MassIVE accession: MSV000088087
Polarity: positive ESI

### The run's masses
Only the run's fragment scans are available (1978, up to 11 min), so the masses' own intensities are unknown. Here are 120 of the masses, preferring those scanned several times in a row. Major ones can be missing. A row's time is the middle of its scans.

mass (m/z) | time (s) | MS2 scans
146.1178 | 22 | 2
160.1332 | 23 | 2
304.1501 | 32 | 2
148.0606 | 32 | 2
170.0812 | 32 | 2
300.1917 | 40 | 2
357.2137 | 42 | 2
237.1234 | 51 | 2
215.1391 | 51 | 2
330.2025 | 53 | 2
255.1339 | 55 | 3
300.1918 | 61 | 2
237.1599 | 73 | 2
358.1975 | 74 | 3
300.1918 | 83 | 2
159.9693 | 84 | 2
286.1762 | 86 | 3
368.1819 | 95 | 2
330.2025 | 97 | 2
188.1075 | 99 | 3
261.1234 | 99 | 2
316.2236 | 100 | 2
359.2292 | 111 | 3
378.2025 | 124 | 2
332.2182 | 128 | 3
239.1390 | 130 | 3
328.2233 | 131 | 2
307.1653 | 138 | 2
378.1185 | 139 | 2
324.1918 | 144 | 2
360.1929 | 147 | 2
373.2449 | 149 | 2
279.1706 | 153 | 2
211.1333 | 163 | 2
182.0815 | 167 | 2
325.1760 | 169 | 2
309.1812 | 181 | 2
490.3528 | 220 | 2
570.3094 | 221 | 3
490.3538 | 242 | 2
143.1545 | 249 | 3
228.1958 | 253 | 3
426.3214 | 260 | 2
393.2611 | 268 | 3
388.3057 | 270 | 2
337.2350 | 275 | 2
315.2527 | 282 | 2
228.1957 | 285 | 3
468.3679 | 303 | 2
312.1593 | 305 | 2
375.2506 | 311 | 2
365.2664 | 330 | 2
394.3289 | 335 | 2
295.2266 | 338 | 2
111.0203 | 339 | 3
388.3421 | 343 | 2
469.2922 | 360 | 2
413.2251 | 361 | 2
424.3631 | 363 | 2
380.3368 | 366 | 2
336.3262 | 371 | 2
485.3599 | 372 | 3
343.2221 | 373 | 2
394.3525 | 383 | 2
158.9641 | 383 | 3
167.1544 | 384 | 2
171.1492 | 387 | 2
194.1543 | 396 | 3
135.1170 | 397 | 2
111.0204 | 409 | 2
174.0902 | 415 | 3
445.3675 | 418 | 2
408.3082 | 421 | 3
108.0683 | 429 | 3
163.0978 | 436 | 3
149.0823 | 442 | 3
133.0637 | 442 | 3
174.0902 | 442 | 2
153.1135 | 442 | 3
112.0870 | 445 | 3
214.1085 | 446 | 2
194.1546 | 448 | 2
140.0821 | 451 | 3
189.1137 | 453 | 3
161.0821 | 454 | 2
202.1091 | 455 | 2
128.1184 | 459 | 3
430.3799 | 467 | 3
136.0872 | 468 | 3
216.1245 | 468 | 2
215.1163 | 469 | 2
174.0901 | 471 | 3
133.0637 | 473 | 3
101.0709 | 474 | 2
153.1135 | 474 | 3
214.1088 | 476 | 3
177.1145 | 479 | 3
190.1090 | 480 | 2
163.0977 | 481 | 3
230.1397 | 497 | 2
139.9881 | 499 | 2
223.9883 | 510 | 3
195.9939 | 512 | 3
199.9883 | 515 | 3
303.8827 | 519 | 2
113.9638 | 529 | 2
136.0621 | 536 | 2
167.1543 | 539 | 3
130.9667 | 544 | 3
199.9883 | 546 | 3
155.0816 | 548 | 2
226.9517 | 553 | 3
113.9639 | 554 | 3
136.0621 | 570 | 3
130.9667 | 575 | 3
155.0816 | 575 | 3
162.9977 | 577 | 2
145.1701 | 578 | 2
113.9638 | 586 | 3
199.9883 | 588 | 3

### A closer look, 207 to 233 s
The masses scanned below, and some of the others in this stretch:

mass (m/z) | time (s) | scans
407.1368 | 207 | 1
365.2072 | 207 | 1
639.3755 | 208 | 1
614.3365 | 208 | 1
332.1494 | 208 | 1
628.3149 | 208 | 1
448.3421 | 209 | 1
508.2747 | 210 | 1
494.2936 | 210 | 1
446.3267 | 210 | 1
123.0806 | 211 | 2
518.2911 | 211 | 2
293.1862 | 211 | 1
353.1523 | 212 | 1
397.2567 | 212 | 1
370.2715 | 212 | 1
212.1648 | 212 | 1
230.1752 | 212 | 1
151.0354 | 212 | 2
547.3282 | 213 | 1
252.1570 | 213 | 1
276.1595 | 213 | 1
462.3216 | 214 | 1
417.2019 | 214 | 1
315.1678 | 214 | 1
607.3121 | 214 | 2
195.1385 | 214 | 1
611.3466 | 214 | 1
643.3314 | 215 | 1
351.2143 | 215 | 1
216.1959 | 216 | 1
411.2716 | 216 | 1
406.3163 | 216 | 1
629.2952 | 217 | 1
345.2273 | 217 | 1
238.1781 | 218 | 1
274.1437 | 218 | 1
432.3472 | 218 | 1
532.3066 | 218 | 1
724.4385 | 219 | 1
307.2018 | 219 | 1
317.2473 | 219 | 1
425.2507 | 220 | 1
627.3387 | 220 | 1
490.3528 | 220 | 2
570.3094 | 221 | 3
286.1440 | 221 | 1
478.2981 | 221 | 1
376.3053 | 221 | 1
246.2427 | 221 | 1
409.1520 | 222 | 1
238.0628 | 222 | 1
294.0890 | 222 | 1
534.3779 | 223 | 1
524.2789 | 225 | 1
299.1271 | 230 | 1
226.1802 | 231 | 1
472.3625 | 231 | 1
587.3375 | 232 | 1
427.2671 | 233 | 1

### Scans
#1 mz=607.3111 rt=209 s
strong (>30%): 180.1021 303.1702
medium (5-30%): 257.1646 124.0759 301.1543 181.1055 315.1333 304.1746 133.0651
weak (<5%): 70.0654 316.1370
Ion formula probably C33H43N4O7+.
Peaks: 315.1333 C17H19N2O4+; 303.1702 C17H23N2O3+; 301.1543 C17H21N2O3+; 257.1646 C16H21N2O+; 180.1021 C10H14NO2+; 133.0651 C9H9O+; 124.0759 C7H10NO+; 70.0654 C4H8N+

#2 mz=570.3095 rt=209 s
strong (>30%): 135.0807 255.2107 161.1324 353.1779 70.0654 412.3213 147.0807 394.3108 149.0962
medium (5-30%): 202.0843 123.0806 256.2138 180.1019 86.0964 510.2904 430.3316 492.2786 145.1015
Ion C29H48NO8S+, likely [M+H]+ of C29H47NO8S; structure open. Class: Steroids and steroid derivatives.
Peaks: 510.2904 C27H44NO6S+ (loss of C2H4O2); 492.2786 C27H42NO5S+ (loss of C2H6O3); 430.3316 C27H44NO3+; 412.3213 C27H42NO2+; 394.3108 C27H40NO+; 353.1779 C19H29O4S+; 255.2107 C19H27+; 180.1019 C10H14NO2+; 161.1324 C12H17+; 149.0962 C10H13O+; 147.0807 C10H11O+; 145.1015 C11H13+; 135.0807 C9H11O+; 123.0806 C8H11O+; 86.0964 C5H12N+; 70.0654 C4H8N+

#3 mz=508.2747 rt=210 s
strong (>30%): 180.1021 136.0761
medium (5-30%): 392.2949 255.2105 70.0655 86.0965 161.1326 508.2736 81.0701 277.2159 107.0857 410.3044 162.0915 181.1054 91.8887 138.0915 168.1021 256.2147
Low-mass fragments fit 161.1326 C12H17+, 138.0915 C8H12NO+, 136.0761 C8H10NO+, 107.0857 C8H11+, 86.0965 C5H12N+, 81.0701 C6H9+, 70.0655 C4H8N+. Commonly read as 136.0761 (tyrosine immonium), though other structures fit.

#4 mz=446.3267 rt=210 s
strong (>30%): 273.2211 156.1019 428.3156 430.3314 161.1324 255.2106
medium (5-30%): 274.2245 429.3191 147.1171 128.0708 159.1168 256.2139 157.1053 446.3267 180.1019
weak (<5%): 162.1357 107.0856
Composition C27H44NO4+; not identified further. Class: Steroids and steroid derivatives.
Peaks: 446.3267 precursor; 428.3156 C27H42NO3+ (loss of H2O); 273.2211 C19H29O+; 255.2106 C19H27+; 180.1019 C10H14NO2+; 161.1324 C12H17+; 159.1168 C12H15+; 156.1019 C8H14NO2+; 147.1171 C11H15+; 128.0708 C6H10NO2+; 107.0856 C8H11+

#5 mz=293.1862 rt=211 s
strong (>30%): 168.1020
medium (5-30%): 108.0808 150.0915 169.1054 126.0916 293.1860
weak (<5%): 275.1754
Composition C16H25N2O3+; not identified further.
Peaks: 293.1860 precursor; 275.1754 C16H23N2O2+ (loss of H2O); 168.1020 C9H14NO2+; 150.0915 C9H12NO+; 126.0916 C7H12NO+; 108.0808 C7H10N+

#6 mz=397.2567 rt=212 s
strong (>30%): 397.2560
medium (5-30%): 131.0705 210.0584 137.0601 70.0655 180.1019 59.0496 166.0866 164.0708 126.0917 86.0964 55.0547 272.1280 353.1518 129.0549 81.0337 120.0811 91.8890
Low-mass fragments fit 137.0601 C8H9O2+, 131.0705 C6H11O3+, 129.0549 C6H9O3+, 126.0917 C7H12NO+, 120.0811 C8H10N+, 86.0964 C5H12N+, 81.0337 C5H5O+, 70.0655 C4H8N+, 59.0496 C3H7O+, 55.0547 C4H7+. Commonly read as 120.0811 (phenylalanine immonium), 86.0964 (leucine or isoleucine immonium), 70.0655 (proline immonium), though other structures fit.

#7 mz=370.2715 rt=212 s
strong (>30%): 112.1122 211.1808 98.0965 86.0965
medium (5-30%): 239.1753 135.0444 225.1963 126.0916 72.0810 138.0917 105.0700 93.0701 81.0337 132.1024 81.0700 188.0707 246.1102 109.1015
Composition C19H36N3O4+; not identified further.
Peaks: 239.1753 C13H23N2O2+; 225.1963 C13H25N2O+; 211.1808 C12H23N2O+; 188.0707 C11H10NO2+; 138.0917 C8H12NO+; 135.0444 C8H7O2+; 132.1024 C6H14NO2+; 126.0916 C7H12NO+; 112.1122 C7H14N+; 109.1015 C8H13+; 105.0700 C8H9+; 98.0965 C6H12N+; 93.0701 C7H9+; 86.0965 C5H12N+; 81.0700 C6H9+; 81.0337 C5H5O+; 72.0810 C4H10N+

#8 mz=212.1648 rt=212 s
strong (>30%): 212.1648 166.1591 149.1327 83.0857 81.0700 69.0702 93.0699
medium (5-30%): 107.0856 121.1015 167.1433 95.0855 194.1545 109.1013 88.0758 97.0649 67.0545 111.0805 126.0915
Level 3: related to the [M+H-H2O]+ ion of Dodecanedioic acid, O=C(O)CCCCCCCCCCC(=O)O, with +HN -O (-0.9840 Da). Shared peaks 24, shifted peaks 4. That gives C12H22NO2+. Treat the relationship as a lead only.
Peaks: 212.1648 precursor; 167.1433 C11H19O+ (loss of CH3NO); 166.1591 C11H20N+ (loss of CH2O2); 149.1327 C11H17+ (loss of CH5NO2); 121.1015 C9H13+ (loss of C3H9NO2); 111.0805 C7H11O+; 109.1013 C8H13+; 107.0856 C8H11+; 97.0649 C6H9O+; 95.0855 C7H11+; 93.0699 C7H9+; 88.0758 C4H10NO+; 83.0857 C6H11+; 81.0700 C6H9+; 69.0702 C5H9+; 67.0545 C5H7+

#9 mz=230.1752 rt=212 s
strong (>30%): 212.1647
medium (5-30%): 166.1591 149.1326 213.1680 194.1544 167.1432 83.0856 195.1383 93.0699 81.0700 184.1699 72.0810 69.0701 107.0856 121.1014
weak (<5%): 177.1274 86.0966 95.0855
Ion C12H24NO3+, likely [M+H]+ of C12H23NO3; structure open.
Peaks: 212.1647 C12H22NO2+ (loss of H2O); 195.1383 C12H19O2+ (loss of H2O + NH3); 194.1544 C12H20NO+ (loss of 2 H2O); 184.1699 C11H22NO+ (loss of CH2O2); 177.1274 C12H17O+ (loss of 2 H2O + NH3); 167.1432 C11H19O+ (loss of CH5NO2); 166.1591 C11H20N+ (loss of CH2O2 + H2O); 149.1326 C11H17+; 121.1014 C9H13+; 107.0856 C8H11+; 95.0855 C7H11+; 93.0699 C7H9+; 86.0966 C5H12N+; 83.0856 C6H11+; 81.0700 C6H9+; 72.0810 C4H10N+; 69.0701 C5H9+
Possible structures for C12H23NO3 [M+H]+ (probability): 12-amino-12-oxododecanoic acid, NC(=O)CCCCCCCCCCC(=O)O (in silico): 21%; something else: 79%

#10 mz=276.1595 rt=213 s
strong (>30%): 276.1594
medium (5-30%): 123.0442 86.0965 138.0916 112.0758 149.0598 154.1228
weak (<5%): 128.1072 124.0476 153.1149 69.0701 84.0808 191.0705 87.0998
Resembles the [M+H]+ spectrum of Piperanine (O=C(C=CCCc1ccc2c(c1)OCO2)N1CCCCC1, m/z 288.1594); the precursor differs by -C. 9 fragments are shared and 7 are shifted. Formula C16H21NO3, [M+H]+. The link is tentative.
Peaks: 276.1594 precursor; 191.0705 C11H11O3+ (loss of C5H11N); 154.1228 C9H16NO+; 149.0598 C9H9O2+; 138.0916 C8H12NO+; 128.1072 C7H14NO+; 123.0442 C7H7O2+; 112.0758 C6H10NO+; 86.0965 C5H12N+; 84.0808 C5H10N+; 69.0701 C5H9+

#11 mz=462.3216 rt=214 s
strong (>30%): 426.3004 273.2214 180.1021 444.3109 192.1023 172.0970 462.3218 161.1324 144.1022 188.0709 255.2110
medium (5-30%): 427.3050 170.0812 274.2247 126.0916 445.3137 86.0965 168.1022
Composition C27H44NO5+; not identified further.
Peaks: 462.3218 precursor; 444.3109 C27H42NO4+ (loss of H2O); 426.3004 C27H40NO3+ (loss of 2 H2O); 273.2214 C19H29O+; 255.2110 C19H27+; 192.1023 C11H14NO2+; 188.0709 C11H10NO2+; 180.1021 C10H14NO2+; 172.0970 C8H14NO3+; 170.0812 C8H12NO3+; 168.1022 C9H14NO2+; 161.1324 C12H17+; 144.1022 C7H14NO2+; 126.0916 C7H12NO+; 86.0965 C5H12N+

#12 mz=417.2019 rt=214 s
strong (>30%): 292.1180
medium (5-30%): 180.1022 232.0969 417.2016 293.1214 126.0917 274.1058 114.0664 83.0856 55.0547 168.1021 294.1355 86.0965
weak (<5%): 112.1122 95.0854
Low-mass fragments fit 126.0917 C7H12NO+, 114.0664 C4H8N3O+, 86.0965 C5H12N+, 83.0856 C6H11+, 55.0547 C4H7+. Ranked ion formulas (unconfirmed): C22H29N2O6+ 0.37.

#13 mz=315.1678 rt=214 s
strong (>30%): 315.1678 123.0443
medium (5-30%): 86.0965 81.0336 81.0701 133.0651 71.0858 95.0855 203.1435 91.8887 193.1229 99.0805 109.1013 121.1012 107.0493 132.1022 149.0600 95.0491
Composition C16H24N2NaO3+; not identified further. This ion alone may not settle the call.
Peaks: 315.1678 precursor; 203.1435 C14H19O+; 193.1229 C12H17O2+; 149.0600 C9H9O2+; 133.0651 C9H9O+; 132.1022 C6H14NO2+; 123.0443 C7H7O2+; 121.1012 C9H13+; 109.1013 C8H13+; 107.0493 C7H7O+; 99.0805 C6H11O+; 95.0855 C7H11+; 95.0491 C6H7O+; 86.0965 C5H12N+; 81.0701 C6H9+; 81.0336 C5H5O+; 71.0858 C5H11+

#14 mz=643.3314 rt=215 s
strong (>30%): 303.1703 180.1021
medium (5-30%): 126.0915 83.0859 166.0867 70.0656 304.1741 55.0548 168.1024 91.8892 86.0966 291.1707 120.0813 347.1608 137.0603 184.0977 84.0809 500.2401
Ion formula probably C33H47N4O9+. This ion alone may not settle the call.
Peaks: 500.2401 C26H34N3O7+; 347.1608 C18H23N2O5+; 303.1703 C17H23N2O3+; 291.1707 C16H23N2O3+; 184.0977 C9H14NO3+; 180.1021 C10H14NO2+; 168.1024 C9H14NO2+; 166.0867 C9H12NO2+; 137.0603 C8H9O2+; 126.0915 C7H12NO+; 120.0813 C8H10N+; 86.0966 C5H12N+; 84.0809 C5H10N+; 83.0859 C6H11+; 70.0656 C4H8N+; 55.0548 C4H7+

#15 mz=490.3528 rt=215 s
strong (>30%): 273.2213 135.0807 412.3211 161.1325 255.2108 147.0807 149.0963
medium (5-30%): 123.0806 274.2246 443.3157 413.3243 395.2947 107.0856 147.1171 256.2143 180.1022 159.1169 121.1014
Composition C29H48NO5+; not identified further. Class: Steroids and steroid derivatives.
Peaks: 443.3157 C28H43O4+ (loss of CH5NO); 412.3211 C27H42NO2+ (loss of C2H6O3); 395.2947 C27H39O2+; 273.2213 C19H29O+; 255.2108 C19H27+; 180.1022 C10H14NO2+; 161.1325 C12H17+; 159.1169 C12H15+; 149.0963 C10H13O+; 147.1171 C11H15+; 147.0807 C10H11O+; 135.0807 C9H11O+; 123.0806 C8H11O+; 121.1014 C9H13+; 107.0856 C8H11+

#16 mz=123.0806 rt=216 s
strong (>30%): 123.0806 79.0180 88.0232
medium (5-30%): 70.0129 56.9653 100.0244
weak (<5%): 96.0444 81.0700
Ion C8H11O+, likely [M+H]+ of C8H10O; structure open.
Peaks: 123.0806 precursor; 81.0700 C6H9+ (loss of C2H2O); 79.0180 C5H3O+ (loss of C3H8)

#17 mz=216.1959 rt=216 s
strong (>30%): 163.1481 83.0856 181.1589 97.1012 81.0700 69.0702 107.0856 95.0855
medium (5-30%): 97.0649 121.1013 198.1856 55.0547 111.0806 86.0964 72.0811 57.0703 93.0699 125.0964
Composition C12H26NO2+; not identified further.
Peaks: 198.1856 C12H24NO+ (loss of H2O); 181.1589 C12H21O+ (loss of H2O + NH3); 163.1481 C12H19+ (loss of 2 H2O + NH3); 121.1013 C9H13+; 111.0806 C7H11O+; 107.0856 C8H11+; 97.1012 C7H13+; 97.0649 C6H9O+; 95.0855 C7H11+; 93.0699 C7H9+; 86.0964 C5H12N+; 83.0856 C6H11+; 81.0700 C6H9+; 72.0811 C4H10N+; 69.0702 C5H9+; 57.0703 C4H9+; 55.0547 C4H7+

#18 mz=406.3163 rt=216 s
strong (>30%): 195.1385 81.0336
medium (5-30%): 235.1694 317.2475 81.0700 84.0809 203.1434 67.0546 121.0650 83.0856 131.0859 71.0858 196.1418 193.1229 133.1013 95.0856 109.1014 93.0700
Ion C21H44NO6+, likely [M+NH4]+ of C21H40O6; structure open.
Peaks: 317.2475 C21H33O2+; 203.1434 C14H19O+; 195.1385 C12H19O2+; 193.1229 C12H17O2+; 133.1013 C10H13+; 131.0859 C10H11+; 121.0650 C8H9O+; 109.1014 C8H13+; 95.0856 C7H11+; 93.0700 C7H9+; 83.0856 C6H11+; 81.0700 C6H9+; 81.0336 C5H5O+; 71.0858 C5H11+; 67.0546 C5H7+

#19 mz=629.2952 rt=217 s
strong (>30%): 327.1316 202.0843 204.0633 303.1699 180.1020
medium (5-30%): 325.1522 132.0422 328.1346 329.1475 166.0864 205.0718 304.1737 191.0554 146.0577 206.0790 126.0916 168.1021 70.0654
Ion formula probably C33H42N4NaO7+.
Peaks: 329.1475 C16H22N2NaO4+; 303.1699 C17H23N2O3+; 206.0790 C9H13NNaO3+; 204.0633 C9H11NNaO3+; 202.0843 C10H13NNaO2+; 191.0554 C7H11O6+; 180.1020 C10H14NO2+; 168.1021 C9H14NO2+; 166.0864 C9H12NO2+; 146.0577 C7H9NNaO+; 132.0422 C6H7NNaO+; 126.0916 C7H12NO+; 70.0654 C4H8N+

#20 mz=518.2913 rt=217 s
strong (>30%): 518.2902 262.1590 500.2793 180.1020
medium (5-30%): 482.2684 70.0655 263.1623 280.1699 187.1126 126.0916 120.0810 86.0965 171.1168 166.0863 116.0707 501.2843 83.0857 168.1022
Ion C27H45NNaO5S+, likely [M+Na]+ of C27H45NO5S; structure open. This ion alone may not settle the call.
Peaks: 518.2902 precursor; 500.2793 C27H43NNaO4S+ (loss of H2O); 262.1590 C19H20N+; 187.1126 C13H15O+; 180.1020 C10H14NO2+; 171.1168 C13H15+; 168.1022 C9H14NO2+; 166.0863 C9H12NO2+; 126.0916 C7H12NO+; 120.0810 C8H10N+; 116.0707 C5H10NO2+; 86.0965 C5H12N+; 83.0857 C6H11+; 70.0655 C4H8N+

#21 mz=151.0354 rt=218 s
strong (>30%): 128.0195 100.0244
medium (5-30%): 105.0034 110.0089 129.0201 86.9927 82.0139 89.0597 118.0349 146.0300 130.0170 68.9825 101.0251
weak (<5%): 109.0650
Reads as magnesium adduct ion (MgC5H7N2O2+).

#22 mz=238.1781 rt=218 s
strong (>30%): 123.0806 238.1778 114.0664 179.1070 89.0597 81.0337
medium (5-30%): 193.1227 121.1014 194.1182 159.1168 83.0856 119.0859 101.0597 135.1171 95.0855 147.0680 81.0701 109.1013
Composition C12H25NNaO2+; not identified further. This ion alone may not settle the call.
Peaks: 238.1778 precursor; 135.1171 C10H15+; 123.0806 C8H11O+; 121.1014 C9H13+; 119.0859 C9H11+; 109.1013 C8H13+; 101.0597 C5H9O2+; 95.0855 C7H11+; 83.0856 C6H11+; 81.0701 C6H9+; 81.0337 C5H5O+

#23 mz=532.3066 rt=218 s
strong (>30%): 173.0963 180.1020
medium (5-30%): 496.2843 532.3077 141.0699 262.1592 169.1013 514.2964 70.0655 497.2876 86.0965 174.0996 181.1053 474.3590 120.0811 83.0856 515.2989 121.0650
Mass differences fit H2O to 514.2964. Ranked ion formulas (unconfirmed): C33H42NO5+ 0.73; C25H46N3O7S+ 0.11. Assuming C33H42NO5+: fragment formulas: 514.2964 C33H40NO4+, 496.2843 C33H38NO3+, 262.1592 C19H20N+, 180.1020 C10H14NO2+, 173.0963 C12H13O+, 169.1013 C13H13+, 141.0699 C11H9+, 121.0650 C8H9O+, 120.0811 C8H10N+, 86.0965 C5H12N+, 83.0856 C6H11+, 70.0655 C4H8N+.

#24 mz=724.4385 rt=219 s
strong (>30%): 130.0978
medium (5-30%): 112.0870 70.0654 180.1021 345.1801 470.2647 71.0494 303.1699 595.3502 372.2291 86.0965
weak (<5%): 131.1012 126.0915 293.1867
Low-mass fragments fit 130.0978 C5H12N3O+, 112.0870 C5H10N3+, 86.0965 C5H12N+, 71.0494 C4H7O+, 70.0654 C4H8N+. Commonly read as 70.0654 (proline immonium), though other structures fit. Ranked ion formulas (unconfirmed): C37H62N3O11+ 0.16.

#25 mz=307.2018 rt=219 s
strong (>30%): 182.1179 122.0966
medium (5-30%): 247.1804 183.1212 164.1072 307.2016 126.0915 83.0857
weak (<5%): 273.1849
Ion formula probably C17H27N2O3+.
Peaks: 307.2016 precursor; 247.1804 C15H23N2O+ (loss of C2H4O2); 182.1179 C10H16NO2+; 164.1072 C10H14NO+; 126.0915 C7H12NO+; 122.0966 C8H12N+; 83.0857 C6H11+

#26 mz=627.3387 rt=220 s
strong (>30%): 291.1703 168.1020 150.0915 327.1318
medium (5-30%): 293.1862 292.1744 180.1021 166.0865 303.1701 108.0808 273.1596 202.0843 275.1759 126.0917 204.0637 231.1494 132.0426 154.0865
Ion C33H47N4O8+, likely [M+H]+ of C33H46N4O8; structure open.
Peaks: 327.1318 C15H21NO7+•; 303.1701 C17H23N2O3+; 293.1862 C16H25N2O3+; 291.1703 C16H23N2O3+; 275.1759 C16H23N2O2+; 273.1596 C16H21N2O2+; 231.1494 C14H19N2O+; 180.1021 C10H14NO2+; 168.1020 C9H14NO2+; 166.0865 C9H12NO2+; 154.0865 C8H12NO2+; 150.0915 C9H12NO+; 126.0917 C7H12NO+; 108.0808 C7H10N+

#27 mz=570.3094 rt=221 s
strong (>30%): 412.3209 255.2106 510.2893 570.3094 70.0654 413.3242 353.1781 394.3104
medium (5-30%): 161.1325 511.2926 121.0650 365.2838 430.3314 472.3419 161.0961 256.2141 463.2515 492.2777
Ion C29H48NO8S+, likely [M+H]+ of C29H47NO8S; structure open.
Peaks: 570.3094 precursor; 510.2893 C27H44NO6S+ (loss of C2H4O2); 492.2777 C27H42NO5S+ (loss of C2H6O3); 472.3419 C29H46NO4+ (loss of H2O4S); 463.2515 C26H39O5S+; 430.3314 C27H44NO3+; 412.3209 C27H42NO2+; 394.3104 C27H40NO+; 365.2838 C26H37O+; 353.1781 C19H29O4S+; 255.2106 C19H27+; 161.1325 C12H17+; 161.0961 C11H13O+; 121.0650 C8H9O+; 70.0654 C4H8N+

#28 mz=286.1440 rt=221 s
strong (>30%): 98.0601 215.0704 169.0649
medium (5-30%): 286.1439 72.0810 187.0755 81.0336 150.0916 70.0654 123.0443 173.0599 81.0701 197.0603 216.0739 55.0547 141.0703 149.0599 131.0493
Composition C17H20NO3+; not identified further.
Peaks: 286.1439 precursor; 215.0704 C13H11O3+ (loss of C4H9N); 197.0603 C13H9O2+ (loss of C4H11NO); 187.0755 C12H11O2+ (loss of C5H9NO); 173.0599 C11H9O2+; 169.0649 C12H9O+; 150.0916 C9H12NO+; 149.0599 C9H9O2+; 141.0703 C11H9+; 131.0493 C9H7O+; 123.0443 C7H7O2+; 98.0601 C5H8NO+; 81.0701 C6H9+; 81.0336 C5H5O+; 72.0810 C4H10N+; 70.0654 C4H8N+; 55.0547 C4H7+

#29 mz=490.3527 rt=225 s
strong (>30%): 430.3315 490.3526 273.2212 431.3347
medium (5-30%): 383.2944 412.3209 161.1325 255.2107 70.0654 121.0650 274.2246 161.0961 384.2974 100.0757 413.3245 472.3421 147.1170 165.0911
Ion C29H48NO5+, likely [M+H]+ of C29H47NO5; structure open.
Peaks: 490.3526 precursor; 472.3421 C29H46NO4+ (loss of H2O); 430.3315 C27H44NO3+ (loss of C2H4O2); 412.3209 C27H42NO2+ (loss of C2H6O3); 383.2944 C26H39O2+; 273.2212 C19H29O+; 255.2107 C19H27+; 165.0911 C10H13O2+; 161.1325 C12H17+; 161.0961 C11H13O+; 147.1170 C11H15+; 121.0650 C8H9O+; 100.0757 C5H10NO+; 70.0654 C4H8N+
Possible structures for C29H47NO5 [M+H]+ (probability): CC(=O)OC1CC(CO)CNC12OC1CC3C4CCC5CC(O)CCC5(C)C4CCC3(C)C1C2C (in silico): 15%; CC(=O)OC1CCC2(C)C(CCC3C2CCC2(C)C3CC3OC4(NCC(CO)CC4O)C(C)C32)C1 (in silico): 3%; something else: 82%

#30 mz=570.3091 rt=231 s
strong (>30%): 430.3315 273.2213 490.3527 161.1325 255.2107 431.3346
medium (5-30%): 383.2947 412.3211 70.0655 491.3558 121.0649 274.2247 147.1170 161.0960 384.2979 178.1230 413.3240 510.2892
Ion C29H48NO8S+, likely [M+H]+ of C29H47NO8S; structure open. Class: Steroids and steroid derivatives.
Peaks: 510.2892 C27H44NO6S+ (loss of C2H4O2); 490.3527 C29H48NO5+ (loss of SO3); 430.3315 C27H44NO3+; 412.3211 C27H42NO2+; 383.2947 C26H39O2+; 273.2213 C19H29O+; 255.2107 C19H27+; 178.1230 C11H16NO+; 161.1325 C12H17+; 161.0960 C11H13O+; 147.1170 C11H15+; 121.0649 C8H9O+; 70.0655 C4H8N+

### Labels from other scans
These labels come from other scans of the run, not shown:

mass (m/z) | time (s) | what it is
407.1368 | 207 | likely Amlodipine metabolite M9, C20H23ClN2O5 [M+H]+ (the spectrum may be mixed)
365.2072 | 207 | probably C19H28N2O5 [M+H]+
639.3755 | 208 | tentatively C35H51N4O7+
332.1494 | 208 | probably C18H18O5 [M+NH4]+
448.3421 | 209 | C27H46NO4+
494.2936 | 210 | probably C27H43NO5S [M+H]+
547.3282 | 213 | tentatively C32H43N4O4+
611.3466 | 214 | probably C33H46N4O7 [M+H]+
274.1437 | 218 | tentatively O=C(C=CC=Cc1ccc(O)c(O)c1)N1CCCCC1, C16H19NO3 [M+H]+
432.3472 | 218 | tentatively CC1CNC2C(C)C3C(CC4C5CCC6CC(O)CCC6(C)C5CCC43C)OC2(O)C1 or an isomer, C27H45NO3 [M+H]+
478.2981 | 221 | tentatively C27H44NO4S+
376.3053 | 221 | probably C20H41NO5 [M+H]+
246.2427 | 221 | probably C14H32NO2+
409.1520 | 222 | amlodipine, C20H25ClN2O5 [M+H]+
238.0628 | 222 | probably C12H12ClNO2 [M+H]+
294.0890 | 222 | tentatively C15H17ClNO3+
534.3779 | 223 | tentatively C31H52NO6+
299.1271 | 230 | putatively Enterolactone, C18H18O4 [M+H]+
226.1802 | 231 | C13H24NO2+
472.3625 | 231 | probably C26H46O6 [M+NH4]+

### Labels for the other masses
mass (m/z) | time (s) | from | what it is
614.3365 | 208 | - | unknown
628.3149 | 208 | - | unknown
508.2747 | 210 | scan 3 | unknown
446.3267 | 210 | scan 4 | C27H44NO4+
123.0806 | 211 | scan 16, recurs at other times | probably C8H10O [M+H]+ (perhaps background, or a peak's tail)
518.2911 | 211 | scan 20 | probably C27H45NO5S [M+Na]+
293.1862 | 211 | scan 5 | C16H25N2O3+
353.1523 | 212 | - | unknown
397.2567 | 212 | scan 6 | unknown
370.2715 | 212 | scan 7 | C19H36N3O4+
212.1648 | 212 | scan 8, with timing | probably [M+H-H2O]+ of the molecule that gives 230.1752 (C12H23NO3)
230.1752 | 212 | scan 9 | probably C12H23NO3 [M+H]+
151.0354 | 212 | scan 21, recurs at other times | probably a magnesium adduct ion (perhaps background, or a peak's tail)
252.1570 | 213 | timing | probably [M+Na]+ of the molecule that gives 230.1752 (C12H23NO3)
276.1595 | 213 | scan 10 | probably C16H21NO3 [M+H]+
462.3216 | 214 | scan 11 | C27H44NO5+
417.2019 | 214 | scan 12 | unknown
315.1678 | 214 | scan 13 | probably C16H24N2NaO3+
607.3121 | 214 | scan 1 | tentatively C33H43N4O7+
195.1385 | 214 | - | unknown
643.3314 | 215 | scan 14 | tentatively C33H47N4O9+
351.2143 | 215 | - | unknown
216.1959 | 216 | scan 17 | C12H26NO2+
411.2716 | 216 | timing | probably [M+Na]+ of the molecule that gives 406.3163 (C21H40O6)
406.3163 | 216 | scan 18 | probably C21H40O6 [M+NH4]+
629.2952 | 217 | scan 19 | tentatively C33H42N4NaO7+
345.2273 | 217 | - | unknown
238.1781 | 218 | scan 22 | probably C12H25NNaO2+
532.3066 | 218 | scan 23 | unknown
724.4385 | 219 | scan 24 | unknown
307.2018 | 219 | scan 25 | tentatively C17H27N2O3+
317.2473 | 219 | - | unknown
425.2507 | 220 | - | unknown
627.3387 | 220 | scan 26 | probably C33H46N4O8 [M+H]+
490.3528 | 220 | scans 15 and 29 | probably C29H47NO5 [M+H]+
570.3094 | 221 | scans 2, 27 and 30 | probably C29H47NO8S [M+H]+
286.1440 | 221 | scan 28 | C17H20NO3+
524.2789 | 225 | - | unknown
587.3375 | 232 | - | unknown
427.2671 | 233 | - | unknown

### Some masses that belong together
- At 212 s, 3 masses probably come from one molecule, C12H23NO3: 230.1752 [M+H]+, 252.1570 [M+Na]+ and 212.1648 [M+H-H2O]+.
- At 216 s, 2 masses probably come from one molecule, C21H40O6: 406.3163 [M+NH4]+ and 411.2716 [M+Na]+.